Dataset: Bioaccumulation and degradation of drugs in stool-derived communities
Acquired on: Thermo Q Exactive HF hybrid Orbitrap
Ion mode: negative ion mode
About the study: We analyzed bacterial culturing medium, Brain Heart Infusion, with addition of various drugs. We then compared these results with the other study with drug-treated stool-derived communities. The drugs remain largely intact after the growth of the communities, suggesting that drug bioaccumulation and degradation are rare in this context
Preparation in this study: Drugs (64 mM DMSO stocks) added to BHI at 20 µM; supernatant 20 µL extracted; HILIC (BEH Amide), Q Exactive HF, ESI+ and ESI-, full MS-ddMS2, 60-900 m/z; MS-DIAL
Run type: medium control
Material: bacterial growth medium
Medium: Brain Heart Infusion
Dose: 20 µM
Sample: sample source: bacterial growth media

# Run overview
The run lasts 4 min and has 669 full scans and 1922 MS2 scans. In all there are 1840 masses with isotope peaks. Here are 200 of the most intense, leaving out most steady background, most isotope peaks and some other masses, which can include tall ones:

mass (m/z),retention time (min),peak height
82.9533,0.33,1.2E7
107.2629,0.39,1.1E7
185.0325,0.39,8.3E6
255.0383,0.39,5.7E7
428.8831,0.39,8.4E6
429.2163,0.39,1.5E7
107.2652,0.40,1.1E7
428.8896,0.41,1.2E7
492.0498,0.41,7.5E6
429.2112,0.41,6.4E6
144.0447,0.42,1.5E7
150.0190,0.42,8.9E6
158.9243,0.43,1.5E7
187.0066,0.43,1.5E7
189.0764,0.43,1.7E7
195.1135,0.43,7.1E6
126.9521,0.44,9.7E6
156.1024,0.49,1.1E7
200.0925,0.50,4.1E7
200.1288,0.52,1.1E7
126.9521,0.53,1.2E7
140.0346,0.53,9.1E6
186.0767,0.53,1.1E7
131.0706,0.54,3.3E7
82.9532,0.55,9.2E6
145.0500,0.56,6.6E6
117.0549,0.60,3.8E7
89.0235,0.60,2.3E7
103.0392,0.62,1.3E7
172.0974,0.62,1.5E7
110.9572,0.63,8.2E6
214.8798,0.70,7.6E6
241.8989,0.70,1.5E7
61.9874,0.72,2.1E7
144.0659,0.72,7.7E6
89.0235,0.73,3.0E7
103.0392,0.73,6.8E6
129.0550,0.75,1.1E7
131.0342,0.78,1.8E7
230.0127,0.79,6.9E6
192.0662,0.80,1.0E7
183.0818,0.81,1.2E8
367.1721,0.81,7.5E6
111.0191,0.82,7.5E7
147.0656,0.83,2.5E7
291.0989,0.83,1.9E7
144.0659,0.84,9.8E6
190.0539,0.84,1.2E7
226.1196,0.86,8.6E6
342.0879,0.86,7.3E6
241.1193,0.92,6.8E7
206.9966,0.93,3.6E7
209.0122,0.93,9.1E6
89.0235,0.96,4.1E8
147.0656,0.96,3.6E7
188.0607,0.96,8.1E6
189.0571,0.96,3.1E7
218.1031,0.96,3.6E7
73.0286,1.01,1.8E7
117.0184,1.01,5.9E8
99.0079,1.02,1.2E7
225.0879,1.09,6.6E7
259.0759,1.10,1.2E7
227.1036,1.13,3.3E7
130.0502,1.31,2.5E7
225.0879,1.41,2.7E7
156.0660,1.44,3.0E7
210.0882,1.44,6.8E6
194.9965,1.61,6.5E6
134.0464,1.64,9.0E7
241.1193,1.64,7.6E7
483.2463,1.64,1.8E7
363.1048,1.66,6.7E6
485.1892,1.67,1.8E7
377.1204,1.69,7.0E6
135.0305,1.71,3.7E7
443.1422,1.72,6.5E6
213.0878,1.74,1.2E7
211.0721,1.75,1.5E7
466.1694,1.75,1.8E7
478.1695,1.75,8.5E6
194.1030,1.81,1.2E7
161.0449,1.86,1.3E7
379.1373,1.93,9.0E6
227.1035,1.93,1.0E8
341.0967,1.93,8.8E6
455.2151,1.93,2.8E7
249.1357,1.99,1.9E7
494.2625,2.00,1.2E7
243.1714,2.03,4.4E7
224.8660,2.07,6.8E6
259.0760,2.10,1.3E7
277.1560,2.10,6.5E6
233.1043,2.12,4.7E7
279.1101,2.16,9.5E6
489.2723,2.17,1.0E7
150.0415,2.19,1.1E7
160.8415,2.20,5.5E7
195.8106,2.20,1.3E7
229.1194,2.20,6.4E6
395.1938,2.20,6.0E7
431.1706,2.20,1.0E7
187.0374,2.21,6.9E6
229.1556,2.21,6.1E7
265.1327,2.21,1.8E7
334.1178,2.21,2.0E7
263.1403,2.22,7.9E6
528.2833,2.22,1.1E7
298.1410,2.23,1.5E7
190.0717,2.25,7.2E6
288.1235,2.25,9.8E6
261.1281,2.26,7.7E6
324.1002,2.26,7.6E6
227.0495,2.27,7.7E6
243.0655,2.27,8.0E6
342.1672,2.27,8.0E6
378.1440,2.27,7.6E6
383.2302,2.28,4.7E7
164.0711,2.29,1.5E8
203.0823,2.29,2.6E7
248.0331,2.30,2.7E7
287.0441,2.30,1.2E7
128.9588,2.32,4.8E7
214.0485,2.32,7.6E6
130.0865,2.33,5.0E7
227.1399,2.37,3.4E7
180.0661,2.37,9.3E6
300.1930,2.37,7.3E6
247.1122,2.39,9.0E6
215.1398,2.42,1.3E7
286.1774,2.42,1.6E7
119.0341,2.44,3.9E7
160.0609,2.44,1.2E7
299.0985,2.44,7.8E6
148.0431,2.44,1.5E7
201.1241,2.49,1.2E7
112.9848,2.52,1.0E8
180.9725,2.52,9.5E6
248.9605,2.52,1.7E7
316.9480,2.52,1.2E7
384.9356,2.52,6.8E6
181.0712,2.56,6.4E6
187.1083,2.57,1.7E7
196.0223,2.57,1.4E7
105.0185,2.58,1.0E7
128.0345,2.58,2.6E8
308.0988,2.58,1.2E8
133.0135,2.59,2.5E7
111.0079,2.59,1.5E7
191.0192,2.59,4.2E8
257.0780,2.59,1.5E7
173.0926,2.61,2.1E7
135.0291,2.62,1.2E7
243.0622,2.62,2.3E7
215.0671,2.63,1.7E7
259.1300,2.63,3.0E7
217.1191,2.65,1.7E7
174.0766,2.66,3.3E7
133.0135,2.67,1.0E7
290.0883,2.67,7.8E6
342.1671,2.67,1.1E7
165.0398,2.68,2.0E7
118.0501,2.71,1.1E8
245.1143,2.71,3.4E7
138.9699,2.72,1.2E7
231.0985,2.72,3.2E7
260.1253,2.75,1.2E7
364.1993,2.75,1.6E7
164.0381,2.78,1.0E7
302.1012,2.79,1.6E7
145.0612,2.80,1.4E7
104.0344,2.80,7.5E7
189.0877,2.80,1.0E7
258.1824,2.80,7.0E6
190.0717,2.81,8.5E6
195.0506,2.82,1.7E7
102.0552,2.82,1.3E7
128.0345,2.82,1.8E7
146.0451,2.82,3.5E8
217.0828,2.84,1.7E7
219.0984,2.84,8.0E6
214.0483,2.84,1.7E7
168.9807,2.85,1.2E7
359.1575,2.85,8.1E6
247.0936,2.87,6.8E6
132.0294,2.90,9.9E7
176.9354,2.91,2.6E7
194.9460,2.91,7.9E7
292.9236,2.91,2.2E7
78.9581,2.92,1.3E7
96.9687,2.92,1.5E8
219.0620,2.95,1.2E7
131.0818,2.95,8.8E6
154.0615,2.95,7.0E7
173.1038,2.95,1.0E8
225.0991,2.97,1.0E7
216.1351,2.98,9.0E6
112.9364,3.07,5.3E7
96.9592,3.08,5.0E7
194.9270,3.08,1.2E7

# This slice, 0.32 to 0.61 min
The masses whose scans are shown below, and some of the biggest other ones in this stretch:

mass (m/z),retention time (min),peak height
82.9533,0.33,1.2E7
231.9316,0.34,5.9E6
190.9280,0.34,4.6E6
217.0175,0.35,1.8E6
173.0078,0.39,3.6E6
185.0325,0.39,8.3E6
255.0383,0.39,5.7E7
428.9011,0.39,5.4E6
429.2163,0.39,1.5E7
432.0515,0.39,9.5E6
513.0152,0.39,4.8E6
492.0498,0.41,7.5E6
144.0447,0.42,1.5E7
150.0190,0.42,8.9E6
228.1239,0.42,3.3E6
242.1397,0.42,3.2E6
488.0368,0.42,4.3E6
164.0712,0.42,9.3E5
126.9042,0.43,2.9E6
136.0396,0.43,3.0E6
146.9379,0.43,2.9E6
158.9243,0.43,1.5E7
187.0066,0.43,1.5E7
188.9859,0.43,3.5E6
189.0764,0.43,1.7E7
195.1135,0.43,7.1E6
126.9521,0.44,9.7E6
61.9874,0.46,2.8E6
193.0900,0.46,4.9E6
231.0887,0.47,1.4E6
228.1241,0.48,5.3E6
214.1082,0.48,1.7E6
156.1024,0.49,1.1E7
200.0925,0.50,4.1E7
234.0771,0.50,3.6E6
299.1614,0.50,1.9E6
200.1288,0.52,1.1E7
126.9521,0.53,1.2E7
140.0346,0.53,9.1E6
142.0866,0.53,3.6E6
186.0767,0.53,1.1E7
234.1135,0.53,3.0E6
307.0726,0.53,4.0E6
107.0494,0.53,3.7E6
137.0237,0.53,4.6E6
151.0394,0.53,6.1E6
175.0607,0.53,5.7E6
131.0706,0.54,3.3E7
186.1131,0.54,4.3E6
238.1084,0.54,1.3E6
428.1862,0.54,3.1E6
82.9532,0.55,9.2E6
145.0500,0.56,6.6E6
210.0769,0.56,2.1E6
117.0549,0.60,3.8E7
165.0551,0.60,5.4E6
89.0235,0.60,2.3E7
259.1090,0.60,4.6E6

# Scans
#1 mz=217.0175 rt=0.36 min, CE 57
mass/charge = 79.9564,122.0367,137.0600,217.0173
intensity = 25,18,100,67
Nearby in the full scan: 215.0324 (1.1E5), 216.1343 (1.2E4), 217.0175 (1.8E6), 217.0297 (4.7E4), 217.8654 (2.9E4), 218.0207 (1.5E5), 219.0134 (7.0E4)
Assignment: C8H9O5S-; most likely C8H10O5S as [M-H]-. No structure assigned.
Ranked candidates for C8H10O5S [M-H]-:
  2-methoxy-4-methylphenol sulfate, COc1cc(C)ccc1OS(=O)(=O)O 0.39
  other 0.61
Fragment ions:
  217.0173: C8H9O5S- (precursor)
  137.0600: C8H9O2- loss of SO3

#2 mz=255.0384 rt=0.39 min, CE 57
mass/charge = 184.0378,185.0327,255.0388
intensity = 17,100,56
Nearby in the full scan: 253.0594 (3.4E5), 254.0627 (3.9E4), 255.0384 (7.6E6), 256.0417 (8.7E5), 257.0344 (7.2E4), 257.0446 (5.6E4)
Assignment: C11H6F3N2O2-; most likely C11H7F3N2O2 as [M-H]-. No structure assigned.
Ranked candidates for C11H7F3N2O2 [M-H]-:
  N-[4-cyano-3-(trifluoromethyl)phenyl]-2-oxopropanamide, CC(=O)C(=O)Nc1ccc(C#N)c(C(F)(F)F)c1 0.24
  other 0.76

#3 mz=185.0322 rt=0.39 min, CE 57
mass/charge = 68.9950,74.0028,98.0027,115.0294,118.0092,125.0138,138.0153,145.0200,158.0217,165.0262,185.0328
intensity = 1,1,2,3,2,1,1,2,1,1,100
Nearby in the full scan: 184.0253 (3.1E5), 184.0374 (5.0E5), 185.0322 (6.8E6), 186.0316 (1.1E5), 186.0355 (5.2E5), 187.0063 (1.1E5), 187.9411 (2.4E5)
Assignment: Comes out with scan 2, which has this ion among its fragments, so it may be a piece broken off in the ion source. Without that clue: Best ion formula, uncertain: C8H4F3N2-.
Fragment ions:
  185.0328: C8H4F3N2- (precursor)
  165.0262: C8H3F2N2- loss of HF
  158.0217: C7H3F3N- loss of HCN
  138.0153: C7H2F2N- loss of CH2FN
  68.9950: CF3- loss of C7H4N2

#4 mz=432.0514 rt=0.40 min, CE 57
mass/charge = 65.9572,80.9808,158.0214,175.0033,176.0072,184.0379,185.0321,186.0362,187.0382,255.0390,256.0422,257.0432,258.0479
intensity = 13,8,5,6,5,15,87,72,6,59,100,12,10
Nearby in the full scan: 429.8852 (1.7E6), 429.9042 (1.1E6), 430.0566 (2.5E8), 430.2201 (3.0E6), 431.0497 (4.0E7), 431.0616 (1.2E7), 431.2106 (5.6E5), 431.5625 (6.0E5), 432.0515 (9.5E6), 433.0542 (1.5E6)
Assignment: Candidate ion formulas, none certain: C14H14N3O13-, score 0.29. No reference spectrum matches.

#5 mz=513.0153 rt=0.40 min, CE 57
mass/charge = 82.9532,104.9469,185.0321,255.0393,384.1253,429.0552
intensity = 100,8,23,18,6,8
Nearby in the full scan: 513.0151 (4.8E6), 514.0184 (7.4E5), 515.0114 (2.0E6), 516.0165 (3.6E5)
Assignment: Candidate ion formulas, none certain: C23H14ClN2O8S-, score 0.16. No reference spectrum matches.

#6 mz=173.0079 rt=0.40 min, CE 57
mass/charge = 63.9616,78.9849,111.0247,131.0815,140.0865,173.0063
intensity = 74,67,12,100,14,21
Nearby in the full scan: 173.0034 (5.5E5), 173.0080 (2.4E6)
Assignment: Best ion formula, uncertain: C7H6FO2S-.
Ranked candidates for C7H7FO2S [M-H]-:
  1-fluoro-4-methylsulfonylbenzene, CS(=O)(=O)c1ccc(F)cc1 0.48
  1-fluoro-3-methylsulfonylbenzene, CS(=O)(=O)c1cccc(F)c1 0.04
  other 0.48
Fragment ions:
  173.0063: C7H6FO2S- (precursor)
  111.0247: C6H4FO- loss of CH2OS
  78.9849: CH3O2S- loss of C6H3F

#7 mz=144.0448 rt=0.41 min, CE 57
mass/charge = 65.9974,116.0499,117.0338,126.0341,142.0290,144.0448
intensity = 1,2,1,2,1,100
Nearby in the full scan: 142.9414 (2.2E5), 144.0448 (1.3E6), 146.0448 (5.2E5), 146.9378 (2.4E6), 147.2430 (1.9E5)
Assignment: C9H6NO-; most likely C9H7NO as [M-H]-. No structure assigned.
Fragment ions:
  144.0448: C9H6NO- (precursor)
  117.0338: C8H5O- loss of HCN
  116.0499: C8H6N- loss of CO
  65.9974: C3NO- loss of C6H6

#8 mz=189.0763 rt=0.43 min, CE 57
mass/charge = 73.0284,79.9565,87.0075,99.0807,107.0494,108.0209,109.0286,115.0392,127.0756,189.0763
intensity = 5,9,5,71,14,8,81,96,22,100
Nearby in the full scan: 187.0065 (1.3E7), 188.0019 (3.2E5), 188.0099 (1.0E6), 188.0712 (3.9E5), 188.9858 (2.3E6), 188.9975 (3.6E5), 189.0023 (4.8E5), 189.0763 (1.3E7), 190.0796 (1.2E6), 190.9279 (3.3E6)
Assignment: Composition C8H13O5-; not identified further.
Fragment ions:
  189.0763: C8H13O5- (precursor)
  127.0756: C7H11O2- loss of CH2O3
  115.0392: C5H7O3- loss of C3H6O2
  109.0286: C6H5O2-
  107.0494: C7H7O-
  99.0807: C6H11O- loss of C2H2O4
  87.0075: C3H3O3- loss of C5H10O2
  73.0284: C3H5O2- loss of C5H8O3

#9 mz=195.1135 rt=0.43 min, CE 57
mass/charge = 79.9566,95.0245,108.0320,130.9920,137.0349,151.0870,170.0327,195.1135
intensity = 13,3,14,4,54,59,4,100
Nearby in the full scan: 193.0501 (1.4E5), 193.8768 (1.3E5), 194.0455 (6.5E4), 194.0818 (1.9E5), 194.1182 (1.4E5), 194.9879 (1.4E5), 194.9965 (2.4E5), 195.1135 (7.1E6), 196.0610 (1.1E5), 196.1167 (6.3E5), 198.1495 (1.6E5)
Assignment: C10H15N2O2-; most likely C10H16N2O2 as [M-H]-. No structure assigned.
Ranked candidates for C10H16N2O2 [M-H]-:
  CC(C)Cc1ncc(C(C)O)[nH]c1=O (in silico) 0.13
  CCC(C)c1ncc(C(C)O)[nH]c1=O (in silico) 0.05
  CC(C)Cc1cnc(C(C)O)c(=O)[nH]1 (in silico) 0.04
  other 0.78
Fragment ions:
  195.1135: C10H15N2O2- (precursor)
  151.0870: C8H11N2O- loss of C2H4O
  137.0349: C6H5N2O2- loss of C4H10
  95.0245: C4H3N2O- loss of C6H12O

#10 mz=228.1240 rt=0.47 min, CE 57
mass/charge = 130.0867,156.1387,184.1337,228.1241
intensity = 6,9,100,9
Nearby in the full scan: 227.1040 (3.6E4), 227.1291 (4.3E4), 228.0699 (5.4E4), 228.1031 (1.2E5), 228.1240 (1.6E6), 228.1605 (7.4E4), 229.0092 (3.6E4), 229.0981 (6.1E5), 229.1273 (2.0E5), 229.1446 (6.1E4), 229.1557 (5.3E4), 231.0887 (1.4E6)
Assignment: C11H18NO4-; most likely C11H19NO4 as [M-H]-. No structure assigned.
Fragment ions:
  228.1241: C11H18NO4- (precursor)
  184.1337: C10H18NO2- loss of CO2
  156.1387: C9H18NO- loss of C2O3
  130.0867: C6H12NO2- loss of C5H6O2

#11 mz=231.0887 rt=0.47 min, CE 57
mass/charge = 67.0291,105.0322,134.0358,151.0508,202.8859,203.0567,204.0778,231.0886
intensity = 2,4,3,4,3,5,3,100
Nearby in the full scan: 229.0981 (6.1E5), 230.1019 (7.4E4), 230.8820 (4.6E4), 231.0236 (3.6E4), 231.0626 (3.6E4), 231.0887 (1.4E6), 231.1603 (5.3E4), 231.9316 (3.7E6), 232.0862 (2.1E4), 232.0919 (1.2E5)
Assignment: Best ion formula, uncertain: C11H11N4O2-.
Ranked candidates for C11H12N4O2 [M-H]-:
  O=C1NC(=Cc2c[nH]cn2)C(=O)N2CCCC12 (in silico) 0.20
  other 0.80
Fragment ions:
  231.0886: C11H11N4O2- (precursor)
  204.0778: C10H10N3O2- loss of HCN
  203.0567: C9H7N4O2- loss of C2H4
  151.0508: C7H7N2O2- loss of C4H4N2
  134.0358: C6H4N3O- loss of C5H7NO
  67.0291: C3H3N2- loss of C8H8N2O2

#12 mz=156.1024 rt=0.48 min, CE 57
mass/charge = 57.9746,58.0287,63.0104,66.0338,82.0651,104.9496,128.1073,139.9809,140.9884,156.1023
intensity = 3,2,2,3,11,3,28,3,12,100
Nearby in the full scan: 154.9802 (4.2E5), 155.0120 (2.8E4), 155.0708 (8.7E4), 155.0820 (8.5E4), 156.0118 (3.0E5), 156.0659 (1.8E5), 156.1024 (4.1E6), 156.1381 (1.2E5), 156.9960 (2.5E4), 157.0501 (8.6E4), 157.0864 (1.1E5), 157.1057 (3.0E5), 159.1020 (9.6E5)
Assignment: Composition C8H14NO2-; not identified further.
Fragment ions:
  156.1023: C8H14NO2- (precursor)
  128.1073: C7H14NO- loss of CO
  82.0651: C5H8N- loss of C3H6O2
  66.0338: C4H4N- loss of C4H10O2
  58.0287: C2H4NO- loss of C6H10O

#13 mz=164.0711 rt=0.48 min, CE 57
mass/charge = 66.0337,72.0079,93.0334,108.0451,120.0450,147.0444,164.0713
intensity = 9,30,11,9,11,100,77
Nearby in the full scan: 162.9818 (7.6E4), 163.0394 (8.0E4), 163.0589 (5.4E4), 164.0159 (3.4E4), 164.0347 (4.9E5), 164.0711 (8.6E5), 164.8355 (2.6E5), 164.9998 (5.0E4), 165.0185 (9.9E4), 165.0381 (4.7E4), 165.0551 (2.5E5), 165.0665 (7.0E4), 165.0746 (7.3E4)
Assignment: Composition C9H10NO2-; not identified further. Class: Carboxylic acids and derivatives.
Fragment ions:
  164.0713: C9H10NO2- (precursor)
  147.0444: C9H7O2- loss of NH3
  120.0450: C7H6NO- loss of C2H4O
  108.0451: C6H6NO- loss of C3H4O
  93.0334: C6H5O- loss of C3H5NO
  72.0079: C2H2NO2- loss of C7H8
  66.0337: C4H4N- loss of C5H6O2

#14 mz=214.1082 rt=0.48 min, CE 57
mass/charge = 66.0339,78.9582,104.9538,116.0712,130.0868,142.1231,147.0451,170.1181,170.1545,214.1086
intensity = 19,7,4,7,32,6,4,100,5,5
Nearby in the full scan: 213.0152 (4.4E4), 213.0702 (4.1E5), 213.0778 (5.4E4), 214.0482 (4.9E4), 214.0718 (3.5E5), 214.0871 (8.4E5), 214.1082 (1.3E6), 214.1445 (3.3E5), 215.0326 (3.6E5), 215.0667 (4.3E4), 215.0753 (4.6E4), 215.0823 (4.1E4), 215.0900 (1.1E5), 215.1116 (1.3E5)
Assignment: C10H16NO4-; most likely C10H17NO4 as [M-H]-. No structure assigned.
Ranked candidates for C10H17NO4 [M-H]-:
  4-methyl-2-(2-oxobutanoylamino)pentanoic acid, CCC(=O)C(=O)NC(CC(C)C)C(=O)O 0.24
  Dihydrokainic acid, CC(C)C1CNC(C(=O)O)C1CC(=O)O 0.04
  4-methyl-2-(4-oxobutanoylamino)pentanoic acid, CC(C)CC(NC(=O)CCC=O)C(=O)O 0.04
  CCC(=O)C(=O)NC(C(=O)O)C(C)CC (in silico) 0.03
  other 0.65
Fragment ions:
  214.1086: C10H16NO4- (precursor)
  170.1181: C9H16NO2- loss of CO2
  147.0451: C9H7O2-
  142.1231: C8H16NO- loss of C2O3
  130.0868: C6H12NO2- loss of C4H4O2
  116.0712: C5H10NO2- loss of C5H6O2
  66.0339: C4H4N- loss of C6H12O4

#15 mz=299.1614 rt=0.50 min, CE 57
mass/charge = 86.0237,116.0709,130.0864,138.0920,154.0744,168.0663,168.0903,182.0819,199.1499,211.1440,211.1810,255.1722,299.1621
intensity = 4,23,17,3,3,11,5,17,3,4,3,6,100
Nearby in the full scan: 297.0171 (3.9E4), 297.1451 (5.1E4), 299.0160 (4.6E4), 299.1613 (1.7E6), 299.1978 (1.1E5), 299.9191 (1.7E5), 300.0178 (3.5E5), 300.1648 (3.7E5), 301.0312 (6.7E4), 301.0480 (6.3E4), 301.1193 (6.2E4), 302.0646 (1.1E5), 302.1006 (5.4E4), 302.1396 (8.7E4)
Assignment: C14H23N2O5-; most likely C14H24N2O5 as [M-H]-. No structure assigned.
Fragment ions:
  299.1621: C14H23N2O5- (precursor)
  255.1722: C13H23N2O3- loss of CO2
  211.1810: C12H23N2O- loss of C2O4
  211.1440: C11H19N2O2- loss of C3H4O3
  182.0819: C9H12NO3- loss of C5H11NO2
  168.0663: C8H10NO3- loss of C6H13NO2
  138.0920: C8H12NO- loss of C6H11NO4
  130.0864: C6H12NO2- loss of C8H11NO3
  116.0709: C5H10NO2- loss of C9H13NO3
  86.0237: C3H4NO2-

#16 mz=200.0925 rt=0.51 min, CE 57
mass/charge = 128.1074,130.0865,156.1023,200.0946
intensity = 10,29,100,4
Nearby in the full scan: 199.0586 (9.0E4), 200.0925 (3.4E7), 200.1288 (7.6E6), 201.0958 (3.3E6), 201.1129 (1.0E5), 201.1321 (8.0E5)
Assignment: Composition C9H14NO4-; not identified further.
Fragment ions:
  156.1023: C8H14NO2- loss of CO2
  130.0865: C6H12NO2- loss of C3H2O2
  128.1074: C7H14NO- loss of C2O3

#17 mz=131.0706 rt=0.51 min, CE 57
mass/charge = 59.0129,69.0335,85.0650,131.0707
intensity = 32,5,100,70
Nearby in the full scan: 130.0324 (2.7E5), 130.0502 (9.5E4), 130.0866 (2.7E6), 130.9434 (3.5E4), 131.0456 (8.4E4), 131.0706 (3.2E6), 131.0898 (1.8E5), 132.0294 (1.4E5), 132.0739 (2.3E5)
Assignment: Composition C6H11O3-; not identified further.
Fragment ions:
  131.0707: C6H11O3- (precursor)
  85.0650: C5H9O- loss of CH2O2
  69.0335: C4H5O- loss of C2H6O2
  59.0129: C2H3O2- loss of C4H8O

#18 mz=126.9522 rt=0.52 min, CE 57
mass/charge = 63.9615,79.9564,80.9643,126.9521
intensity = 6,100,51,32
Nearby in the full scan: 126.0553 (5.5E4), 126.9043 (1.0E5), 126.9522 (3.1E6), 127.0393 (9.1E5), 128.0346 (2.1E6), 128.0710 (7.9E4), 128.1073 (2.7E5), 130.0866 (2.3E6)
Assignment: CH3O3S2-; most likely CH4O3S2 as [M-H]-. No structure assigned.
Ranked candidates for CH4O3S2 [M-H]-:
  sulfanylmethanesulfonic acid, O=S(=O)(O)CS 0.38
  sulfosulfanylmethane, CSS(=O)(=O)O 0.37
  other 0.25
Fragment ions:
  126.9521: CH3O3S2- (precursor)
  80.9643: HO3S- loss of CH2S

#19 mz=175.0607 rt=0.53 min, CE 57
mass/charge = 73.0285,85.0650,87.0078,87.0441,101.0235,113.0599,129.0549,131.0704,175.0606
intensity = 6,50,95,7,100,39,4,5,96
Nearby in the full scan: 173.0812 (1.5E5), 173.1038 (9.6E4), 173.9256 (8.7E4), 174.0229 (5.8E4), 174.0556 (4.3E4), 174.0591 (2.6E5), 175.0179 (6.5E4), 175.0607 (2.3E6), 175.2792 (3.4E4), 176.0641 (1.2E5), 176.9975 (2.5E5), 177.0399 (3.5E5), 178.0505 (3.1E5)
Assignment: Composition C7H11O5-; not identified further.
Fragment ions:
  175.0606: C7H11O5- (precursor)
  131.0704: C6H11O3- loss of CO2
  129.0549: C6H9O3- loss of CH2O2
  113.0599: C6H9O2- loss of CH2O3
  101.0235: C4H5O3- loss of C3H6O2
  87.0441: C4H7O2- loss of C3H4O3
  87.0078: C3H3O3- loss of C4H8O2
  85.0650: C5H9O- loss of C2H2O4
  73.0285: C3H5O2- loss of C4H6O3

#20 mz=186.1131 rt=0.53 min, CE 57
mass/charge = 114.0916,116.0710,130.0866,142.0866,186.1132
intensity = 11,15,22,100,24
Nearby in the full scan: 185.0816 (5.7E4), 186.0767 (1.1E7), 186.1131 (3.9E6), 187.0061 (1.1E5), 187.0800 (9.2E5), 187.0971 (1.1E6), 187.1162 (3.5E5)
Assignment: C9H16NO3-; most likely C9H17NO3 as [M-H]-. No structure assigned. Class: Carboxylic acids and derivatives.
Fragment ions:
  186.1132: C9H16NO3- (precursor)
  142.0866: C7H12NO2- loss of C2H4O
  130.0866: C6H12NO2- loss of C3H4O
  116.0710: C5H10NO2- loss of C4H6O
  114.0916: C6H12NO- loss of C3H4O2

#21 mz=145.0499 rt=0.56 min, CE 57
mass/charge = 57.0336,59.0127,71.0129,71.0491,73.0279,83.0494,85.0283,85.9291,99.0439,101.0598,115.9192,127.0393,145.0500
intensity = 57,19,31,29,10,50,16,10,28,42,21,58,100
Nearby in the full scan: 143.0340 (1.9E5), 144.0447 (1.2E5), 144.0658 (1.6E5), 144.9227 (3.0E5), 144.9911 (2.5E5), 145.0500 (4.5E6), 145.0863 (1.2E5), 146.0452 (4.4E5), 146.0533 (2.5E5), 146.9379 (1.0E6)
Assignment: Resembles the [M-H]- spectrum of 3-Hydroxyglutaric acid (O=C(O)CC(O)CC(=O)O, m/z 147.0299); the precursor differs by +CH2 -O. Formula C6H10O4, [M-H]-. Treat the relationship as a lead only.
Fragment ions:
  145.0500: C6H9O4- (precursor)
  127.0393: C6H7O3- loss of H2O
  101.0598: C5H9O2- loss of CO2
  99.0439: C5H7O2- loss of CH2O2
  85.0283: C4H5O2- loss of C2H4O2
  83.0494: C5H7O- loss of CH2O3
  59.0127: C2H3O2- loss of C4H6O2
  57.0336: C3H5O- loss of C3H4O3

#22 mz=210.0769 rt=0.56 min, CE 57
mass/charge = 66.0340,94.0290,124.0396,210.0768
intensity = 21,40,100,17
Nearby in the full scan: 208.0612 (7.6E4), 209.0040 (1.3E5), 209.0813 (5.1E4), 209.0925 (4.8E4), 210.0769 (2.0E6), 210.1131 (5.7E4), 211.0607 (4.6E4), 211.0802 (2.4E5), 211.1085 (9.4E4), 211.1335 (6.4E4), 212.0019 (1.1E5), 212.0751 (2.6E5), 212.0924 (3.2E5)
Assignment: Composition C10H12NO4-; not identified further.
Fragment ions:
  210.0768: C10H12NO4- (precursor)
  124.0396: C6H6NO2- loss of C4H6O2
  94.0290: C5H4NO- loss of C5H8O3
  66.0340: C4H4N- loss of C6H8O4

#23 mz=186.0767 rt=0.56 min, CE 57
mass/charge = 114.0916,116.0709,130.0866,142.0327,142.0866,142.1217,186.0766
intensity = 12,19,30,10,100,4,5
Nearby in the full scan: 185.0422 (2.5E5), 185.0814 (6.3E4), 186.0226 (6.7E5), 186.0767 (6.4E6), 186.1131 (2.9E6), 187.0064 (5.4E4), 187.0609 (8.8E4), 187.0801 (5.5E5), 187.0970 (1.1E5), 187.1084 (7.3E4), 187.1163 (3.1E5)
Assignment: C8H12NO4-; most likely C8H13NO4 as [M-H]-. No structure assigned.
Ranked candidates for C8H13NO4 [M-H]-:
  3-methyl-2-(2-oxopropanoylamino)butanoic acid, CC(=O)C(=O)NC(C(=O)O)C(C)C 0.13
  CCC(C)C(NC(=O)C=O)C(=O)O (in silico) 0.06
  CC(C)CC(NC(=O)C=O)C(=O)O (in silico) 0.04
  CC(C)C(=O)C(=O)NC(C)C(=O)O (in silico) 0.03
  other 0.74
Fragment ions:
  186.0766: C8H12NO4- (precursor)
  142.0866: C7H12NO2- loss of CO2
  130.0866: C6H12NO2- loss of C2O2
  116.0709: C5H10NO2- loss of C3H2O2
  114.0916: C6H12NO- loss of C2O3

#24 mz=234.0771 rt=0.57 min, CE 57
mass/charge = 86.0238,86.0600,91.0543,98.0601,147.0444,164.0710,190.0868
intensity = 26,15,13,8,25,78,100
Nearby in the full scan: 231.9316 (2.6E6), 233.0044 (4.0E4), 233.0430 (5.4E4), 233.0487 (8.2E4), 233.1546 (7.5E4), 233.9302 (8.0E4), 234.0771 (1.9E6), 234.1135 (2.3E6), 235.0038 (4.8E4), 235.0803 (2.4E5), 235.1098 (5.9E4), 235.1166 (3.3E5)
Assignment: Composition C12H12NO4-; not identified further. Class: Carboxylic acids and derivatives.
Fragment ions:
  190.0868: C11H12NO2- loss of CO2
  164.0710: C9H10NO2- loss of C3H2O2
  147.0444: C9H7O2- loss of C3H5NO2
  98.0601: C5H8NO- loss of C7H4O3
  91.0543: C7H7- loss of C5H5NO4
  86.0600: C4H8NO- loss of C8H4O3
  86.0238: C3H4NO2- loss of C9H8O2

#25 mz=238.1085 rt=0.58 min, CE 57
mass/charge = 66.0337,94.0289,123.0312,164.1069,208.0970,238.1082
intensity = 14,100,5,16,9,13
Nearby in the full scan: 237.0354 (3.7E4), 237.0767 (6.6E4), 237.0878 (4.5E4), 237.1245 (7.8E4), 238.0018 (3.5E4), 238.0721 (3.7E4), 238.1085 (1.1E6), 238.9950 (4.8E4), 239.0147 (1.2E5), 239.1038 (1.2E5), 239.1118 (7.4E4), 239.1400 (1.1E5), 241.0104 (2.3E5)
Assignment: C12H16NO4-; most likely C12H17NO4 as [M-H]-. No structure assigned.
Ranked candidates for C12H17NO4 [M-H]-:
  1-(5-carboxypentyl)pyrraline, O=Cc1ccc(CO)n1CCCCCC(=O)O 0.17
  2-[2-formyl-5-(hydroxymethyl)pyrrol-1-yl]hexanoic acid, CCCCC(C(=O)O)n1c(C=O)ccc1CO 0.07
  CC(C)CC(C(=O)O)n1c(C=O)ccc1CO (in silico) 0.05
  CCC(C)C(C(=O)O)n1c(C=O)ccc1CO (in silico) 0.03
  other 0.68
Fragment ions:
  238.1082: C12H16NO4- (precursor)
  208.0970: C11H14NO3- loss of CH2O
  164.1069: C10H14NO- loss of C2H2O3
  94.0289: C5H4NO- loss of C7H12O3
  66.0337: C4H4N- loss of C8H12O4

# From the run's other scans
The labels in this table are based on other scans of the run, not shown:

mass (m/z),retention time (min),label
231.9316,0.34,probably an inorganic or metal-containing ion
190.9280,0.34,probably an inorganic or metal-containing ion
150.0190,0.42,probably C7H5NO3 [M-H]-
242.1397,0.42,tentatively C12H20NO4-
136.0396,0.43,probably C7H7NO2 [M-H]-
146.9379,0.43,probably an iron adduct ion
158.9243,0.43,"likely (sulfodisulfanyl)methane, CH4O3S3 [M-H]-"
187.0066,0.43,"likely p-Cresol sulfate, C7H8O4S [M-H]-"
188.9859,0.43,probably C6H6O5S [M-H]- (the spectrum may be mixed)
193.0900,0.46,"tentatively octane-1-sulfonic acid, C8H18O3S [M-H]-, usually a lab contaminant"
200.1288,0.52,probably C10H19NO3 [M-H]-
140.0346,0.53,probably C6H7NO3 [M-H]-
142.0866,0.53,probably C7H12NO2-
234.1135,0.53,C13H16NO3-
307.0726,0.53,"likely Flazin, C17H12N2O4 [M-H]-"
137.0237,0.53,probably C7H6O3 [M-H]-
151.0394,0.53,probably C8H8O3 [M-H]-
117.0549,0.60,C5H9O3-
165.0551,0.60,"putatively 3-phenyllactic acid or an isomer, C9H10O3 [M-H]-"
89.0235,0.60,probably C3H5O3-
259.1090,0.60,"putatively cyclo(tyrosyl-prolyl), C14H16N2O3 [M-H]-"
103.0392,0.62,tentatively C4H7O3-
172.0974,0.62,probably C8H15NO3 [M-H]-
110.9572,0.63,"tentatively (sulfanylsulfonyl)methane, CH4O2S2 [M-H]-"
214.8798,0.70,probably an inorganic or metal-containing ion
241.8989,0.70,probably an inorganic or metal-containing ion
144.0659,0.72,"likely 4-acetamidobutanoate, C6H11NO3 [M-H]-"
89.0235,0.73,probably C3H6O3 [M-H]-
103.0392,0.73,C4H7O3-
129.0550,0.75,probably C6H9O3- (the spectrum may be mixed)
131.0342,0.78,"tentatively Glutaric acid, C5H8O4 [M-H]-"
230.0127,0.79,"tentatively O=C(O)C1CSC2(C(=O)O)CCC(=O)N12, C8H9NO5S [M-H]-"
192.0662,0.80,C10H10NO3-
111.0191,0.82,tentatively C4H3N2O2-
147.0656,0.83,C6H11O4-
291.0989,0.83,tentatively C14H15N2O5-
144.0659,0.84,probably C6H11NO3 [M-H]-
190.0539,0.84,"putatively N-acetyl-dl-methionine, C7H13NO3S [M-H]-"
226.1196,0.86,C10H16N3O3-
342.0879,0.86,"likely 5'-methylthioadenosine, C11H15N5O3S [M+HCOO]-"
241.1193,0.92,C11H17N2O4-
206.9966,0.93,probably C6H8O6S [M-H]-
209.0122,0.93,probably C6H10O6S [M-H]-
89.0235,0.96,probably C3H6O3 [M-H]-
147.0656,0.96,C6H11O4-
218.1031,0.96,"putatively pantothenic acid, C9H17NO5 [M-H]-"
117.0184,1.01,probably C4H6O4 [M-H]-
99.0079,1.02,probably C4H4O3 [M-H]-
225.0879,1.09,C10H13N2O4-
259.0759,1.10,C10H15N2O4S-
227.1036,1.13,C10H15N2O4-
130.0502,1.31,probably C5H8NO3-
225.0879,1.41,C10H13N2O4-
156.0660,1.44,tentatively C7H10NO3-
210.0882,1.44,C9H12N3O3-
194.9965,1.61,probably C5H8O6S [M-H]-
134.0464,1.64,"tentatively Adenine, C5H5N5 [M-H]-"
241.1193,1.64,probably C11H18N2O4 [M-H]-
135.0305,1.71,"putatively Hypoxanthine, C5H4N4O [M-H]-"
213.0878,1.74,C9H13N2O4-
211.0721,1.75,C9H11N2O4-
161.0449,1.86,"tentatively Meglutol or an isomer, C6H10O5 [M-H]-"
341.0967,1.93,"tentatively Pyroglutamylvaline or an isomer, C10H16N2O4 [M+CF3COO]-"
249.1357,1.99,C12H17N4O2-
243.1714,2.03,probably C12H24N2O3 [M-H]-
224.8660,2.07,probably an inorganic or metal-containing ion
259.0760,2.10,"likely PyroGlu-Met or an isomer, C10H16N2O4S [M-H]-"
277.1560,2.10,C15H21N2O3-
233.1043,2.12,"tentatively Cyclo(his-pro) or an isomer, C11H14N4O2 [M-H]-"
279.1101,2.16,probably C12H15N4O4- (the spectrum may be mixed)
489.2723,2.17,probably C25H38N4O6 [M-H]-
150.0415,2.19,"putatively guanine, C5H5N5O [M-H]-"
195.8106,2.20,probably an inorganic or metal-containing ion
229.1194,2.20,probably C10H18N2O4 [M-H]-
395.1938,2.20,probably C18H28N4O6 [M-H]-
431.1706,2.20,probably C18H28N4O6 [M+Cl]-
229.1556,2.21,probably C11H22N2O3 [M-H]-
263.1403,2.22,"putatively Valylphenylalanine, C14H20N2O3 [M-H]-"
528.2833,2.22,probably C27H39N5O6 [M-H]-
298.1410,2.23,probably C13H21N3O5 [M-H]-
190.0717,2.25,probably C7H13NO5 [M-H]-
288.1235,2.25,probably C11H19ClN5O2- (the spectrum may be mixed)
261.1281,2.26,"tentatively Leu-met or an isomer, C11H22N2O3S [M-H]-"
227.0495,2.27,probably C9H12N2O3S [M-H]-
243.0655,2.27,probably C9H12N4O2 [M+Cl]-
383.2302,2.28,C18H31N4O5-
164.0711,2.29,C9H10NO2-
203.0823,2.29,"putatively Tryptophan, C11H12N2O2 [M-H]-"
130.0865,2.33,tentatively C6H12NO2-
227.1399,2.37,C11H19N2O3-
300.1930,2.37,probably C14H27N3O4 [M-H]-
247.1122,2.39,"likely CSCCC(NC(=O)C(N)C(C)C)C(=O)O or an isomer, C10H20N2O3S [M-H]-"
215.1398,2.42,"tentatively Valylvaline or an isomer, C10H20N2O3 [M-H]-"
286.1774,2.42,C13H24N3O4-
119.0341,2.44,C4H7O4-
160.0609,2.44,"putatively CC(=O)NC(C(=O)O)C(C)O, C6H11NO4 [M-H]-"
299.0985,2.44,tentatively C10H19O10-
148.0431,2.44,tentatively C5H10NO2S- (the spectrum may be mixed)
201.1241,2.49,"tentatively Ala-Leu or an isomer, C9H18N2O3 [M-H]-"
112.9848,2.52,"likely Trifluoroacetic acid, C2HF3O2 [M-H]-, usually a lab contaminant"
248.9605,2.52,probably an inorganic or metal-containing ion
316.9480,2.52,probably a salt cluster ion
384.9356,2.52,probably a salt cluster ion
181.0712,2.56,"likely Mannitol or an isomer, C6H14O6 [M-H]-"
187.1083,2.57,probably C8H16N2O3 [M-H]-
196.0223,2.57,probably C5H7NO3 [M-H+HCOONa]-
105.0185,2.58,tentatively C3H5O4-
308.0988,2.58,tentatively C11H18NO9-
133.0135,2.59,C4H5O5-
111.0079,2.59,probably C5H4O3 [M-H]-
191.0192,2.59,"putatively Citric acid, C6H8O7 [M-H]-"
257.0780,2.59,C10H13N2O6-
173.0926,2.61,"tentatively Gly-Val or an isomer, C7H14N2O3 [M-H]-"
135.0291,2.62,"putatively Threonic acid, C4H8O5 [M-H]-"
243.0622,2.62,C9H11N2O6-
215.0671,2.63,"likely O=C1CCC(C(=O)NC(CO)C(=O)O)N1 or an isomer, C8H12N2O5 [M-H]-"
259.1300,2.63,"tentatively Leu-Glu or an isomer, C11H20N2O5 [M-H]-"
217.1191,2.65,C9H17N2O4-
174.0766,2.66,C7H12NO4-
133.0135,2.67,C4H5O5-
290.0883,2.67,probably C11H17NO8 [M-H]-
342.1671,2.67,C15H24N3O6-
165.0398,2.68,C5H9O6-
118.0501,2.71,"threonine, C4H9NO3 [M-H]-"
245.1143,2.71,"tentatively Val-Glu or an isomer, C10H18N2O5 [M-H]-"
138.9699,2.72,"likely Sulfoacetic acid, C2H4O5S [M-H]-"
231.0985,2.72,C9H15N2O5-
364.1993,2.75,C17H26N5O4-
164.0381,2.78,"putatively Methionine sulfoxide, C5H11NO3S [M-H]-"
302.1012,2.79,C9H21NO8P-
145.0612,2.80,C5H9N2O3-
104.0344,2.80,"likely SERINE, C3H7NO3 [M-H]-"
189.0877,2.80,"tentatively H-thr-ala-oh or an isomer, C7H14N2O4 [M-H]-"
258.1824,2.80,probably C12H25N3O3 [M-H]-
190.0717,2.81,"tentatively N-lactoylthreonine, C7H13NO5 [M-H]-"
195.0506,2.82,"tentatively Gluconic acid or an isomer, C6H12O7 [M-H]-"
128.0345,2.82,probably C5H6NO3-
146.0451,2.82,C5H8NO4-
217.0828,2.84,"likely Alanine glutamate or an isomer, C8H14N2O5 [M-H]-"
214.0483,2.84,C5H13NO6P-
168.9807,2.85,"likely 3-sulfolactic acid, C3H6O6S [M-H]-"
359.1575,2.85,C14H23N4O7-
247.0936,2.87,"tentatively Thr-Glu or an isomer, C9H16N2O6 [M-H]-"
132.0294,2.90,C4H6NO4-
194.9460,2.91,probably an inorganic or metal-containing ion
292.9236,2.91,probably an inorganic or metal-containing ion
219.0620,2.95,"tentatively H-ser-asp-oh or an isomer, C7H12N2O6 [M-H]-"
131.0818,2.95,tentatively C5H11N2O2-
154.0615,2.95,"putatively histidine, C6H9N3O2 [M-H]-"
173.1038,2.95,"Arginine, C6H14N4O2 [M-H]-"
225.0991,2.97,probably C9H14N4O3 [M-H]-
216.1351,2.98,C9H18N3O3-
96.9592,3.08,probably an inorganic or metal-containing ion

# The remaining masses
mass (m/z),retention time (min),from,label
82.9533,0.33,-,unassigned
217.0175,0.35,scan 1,probably C8H10O5S [M-H]-
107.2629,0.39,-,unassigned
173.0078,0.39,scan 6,tentatively C7H6FO2S-
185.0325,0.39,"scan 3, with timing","C8H4F3N2-, probably an in-source fragment of the molecule that gives 255.0383 (C11H7F3N2O2)"
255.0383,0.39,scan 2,probably C11H7F3N2O2 [M-H]-
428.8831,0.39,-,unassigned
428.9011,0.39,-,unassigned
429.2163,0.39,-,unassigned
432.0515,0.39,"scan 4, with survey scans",probably an isotope peak of 429.0537
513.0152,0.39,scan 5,unassigned
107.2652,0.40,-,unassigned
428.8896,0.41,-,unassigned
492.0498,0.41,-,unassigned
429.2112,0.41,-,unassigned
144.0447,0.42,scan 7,probably C9H7NO [M-H]-
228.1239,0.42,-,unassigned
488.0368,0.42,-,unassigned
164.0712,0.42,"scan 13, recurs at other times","C9H10NO2- (perhaps background, or a peak's tail)"
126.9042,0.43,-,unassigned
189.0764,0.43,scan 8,C8H13O5-
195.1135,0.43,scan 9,probably C10H16N2O2 [M-H]-
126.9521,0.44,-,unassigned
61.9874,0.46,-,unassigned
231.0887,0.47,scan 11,tentatively C11H11N4O2-
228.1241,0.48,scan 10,probably C11H19NO4 [M-H]-
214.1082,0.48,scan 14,probably C10H17NO4 [M-H]-
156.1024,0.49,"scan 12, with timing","C8H14NO2-, probably an in-source fragment of the molecule that gives 200.0925 (C9H14NO4-)"
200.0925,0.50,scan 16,C9H14NO4-
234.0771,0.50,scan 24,C12H12NO4-
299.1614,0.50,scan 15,probably C14H24N2O5 [M-H]-
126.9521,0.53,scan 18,probably CH4O3S2 [M-H]-
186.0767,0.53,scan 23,probably C8H13NO4 [M-H]-
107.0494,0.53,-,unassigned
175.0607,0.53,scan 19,C7H11O5-
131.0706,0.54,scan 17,C6H11O3-
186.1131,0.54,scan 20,probably C9H17NO3 [M-H]-
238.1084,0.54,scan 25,probably C12H17NO4 [M-H]-
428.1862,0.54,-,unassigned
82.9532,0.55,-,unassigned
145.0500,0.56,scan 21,probably C6H10O4 [M-H]-
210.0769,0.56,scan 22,C10H12NO4-
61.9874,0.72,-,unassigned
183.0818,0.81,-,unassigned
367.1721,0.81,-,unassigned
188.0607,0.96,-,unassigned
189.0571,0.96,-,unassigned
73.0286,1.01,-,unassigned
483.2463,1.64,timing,probably [2M-H]- of the molecule that gives 241.1193 (C11H18N2O4)
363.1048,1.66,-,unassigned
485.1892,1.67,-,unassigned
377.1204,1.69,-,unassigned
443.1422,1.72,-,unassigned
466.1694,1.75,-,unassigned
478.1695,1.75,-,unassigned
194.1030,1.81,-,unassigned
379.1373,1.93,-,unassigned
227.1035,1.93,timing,probably [M-H]- of the molecule that gives 341.0967 (tentatively Pyroglutamylvaline or an isomer)
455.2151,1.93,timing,probably [2M-H]- of the molecule that gives 341.0967 (tentatively Pyroglutamylvaline or an isomer)
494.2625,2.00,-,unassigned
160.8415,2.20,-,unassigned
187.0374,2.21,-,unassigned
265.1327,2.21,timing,probably [M+Cl]- of the molecule that gives 229.1556 (C11H22N2O3)
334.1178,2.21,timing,probably [M+Cl]- of the molecule that gives 298.1410 (C13H21N3O5)
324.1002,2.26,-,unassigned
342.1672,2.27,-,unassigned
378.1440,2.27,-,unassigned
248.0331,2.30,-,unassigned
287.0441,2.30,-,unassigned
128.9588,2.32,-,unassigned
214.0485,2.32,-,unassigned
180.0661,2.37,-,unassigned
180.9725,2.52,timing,"probably [M-H+HCOONa]- of the molecule that gives 112.9848 (likely Trifluoroacetic acid), usually a lab contaminant"
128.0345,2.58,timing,probably [M-H]- of the molecule that gives 196.0223 (C5H7NO3)
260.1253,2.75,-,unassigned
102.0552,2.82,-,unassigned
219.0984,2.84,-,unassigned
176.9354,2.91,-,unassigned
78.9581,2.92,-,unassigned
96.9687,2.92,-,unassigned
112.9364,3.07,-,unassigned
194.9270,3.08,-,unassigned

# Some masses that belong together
- At 0.39 min, 2 masses probably come from one molecule, C11H7F3N2O2: 255.0383 [M-H]- and 185.0325 fragment.
- At 1.64 min, 2 masses probably come from one molecule, C11H18N2O4: 241.1193 [M-H]- and 483.2463 [2M-H]-.
- At 1.93 min, 3 masses probably come from one molecule, tentatively Pyroglutamylvaline or an isomer (C10H16N2O4): 341.0967 [M+CF3COO]-, 227.1035 [M-H]- and 455.2151 [2M-H]-.
- At 2.21 min, 2 masses probably come from one molecule, C11H22N2O3: 229.1556 [M-H]- and 265.1327 [M+Cl]-.
- At 2.23 min, 2 masses probably come from one molecule, C13H21N3O5: 298.1410 [M-H]- and 334.1178 [M+Cl]-.
- At 2.52 min, 2 masses probably come from one molecule, likely Trifluoroacetic acid (C2HF3O2), usually a lab contaminant: 112.9848 [M-H]- and 180.9725 [M-H+HCOONa]-.
- At 2.57 min, 2 masses probably come from one molecule, C5H7NO3: 196.0223 [M-H+HCOONa]- and 128.0345 [M-H]-.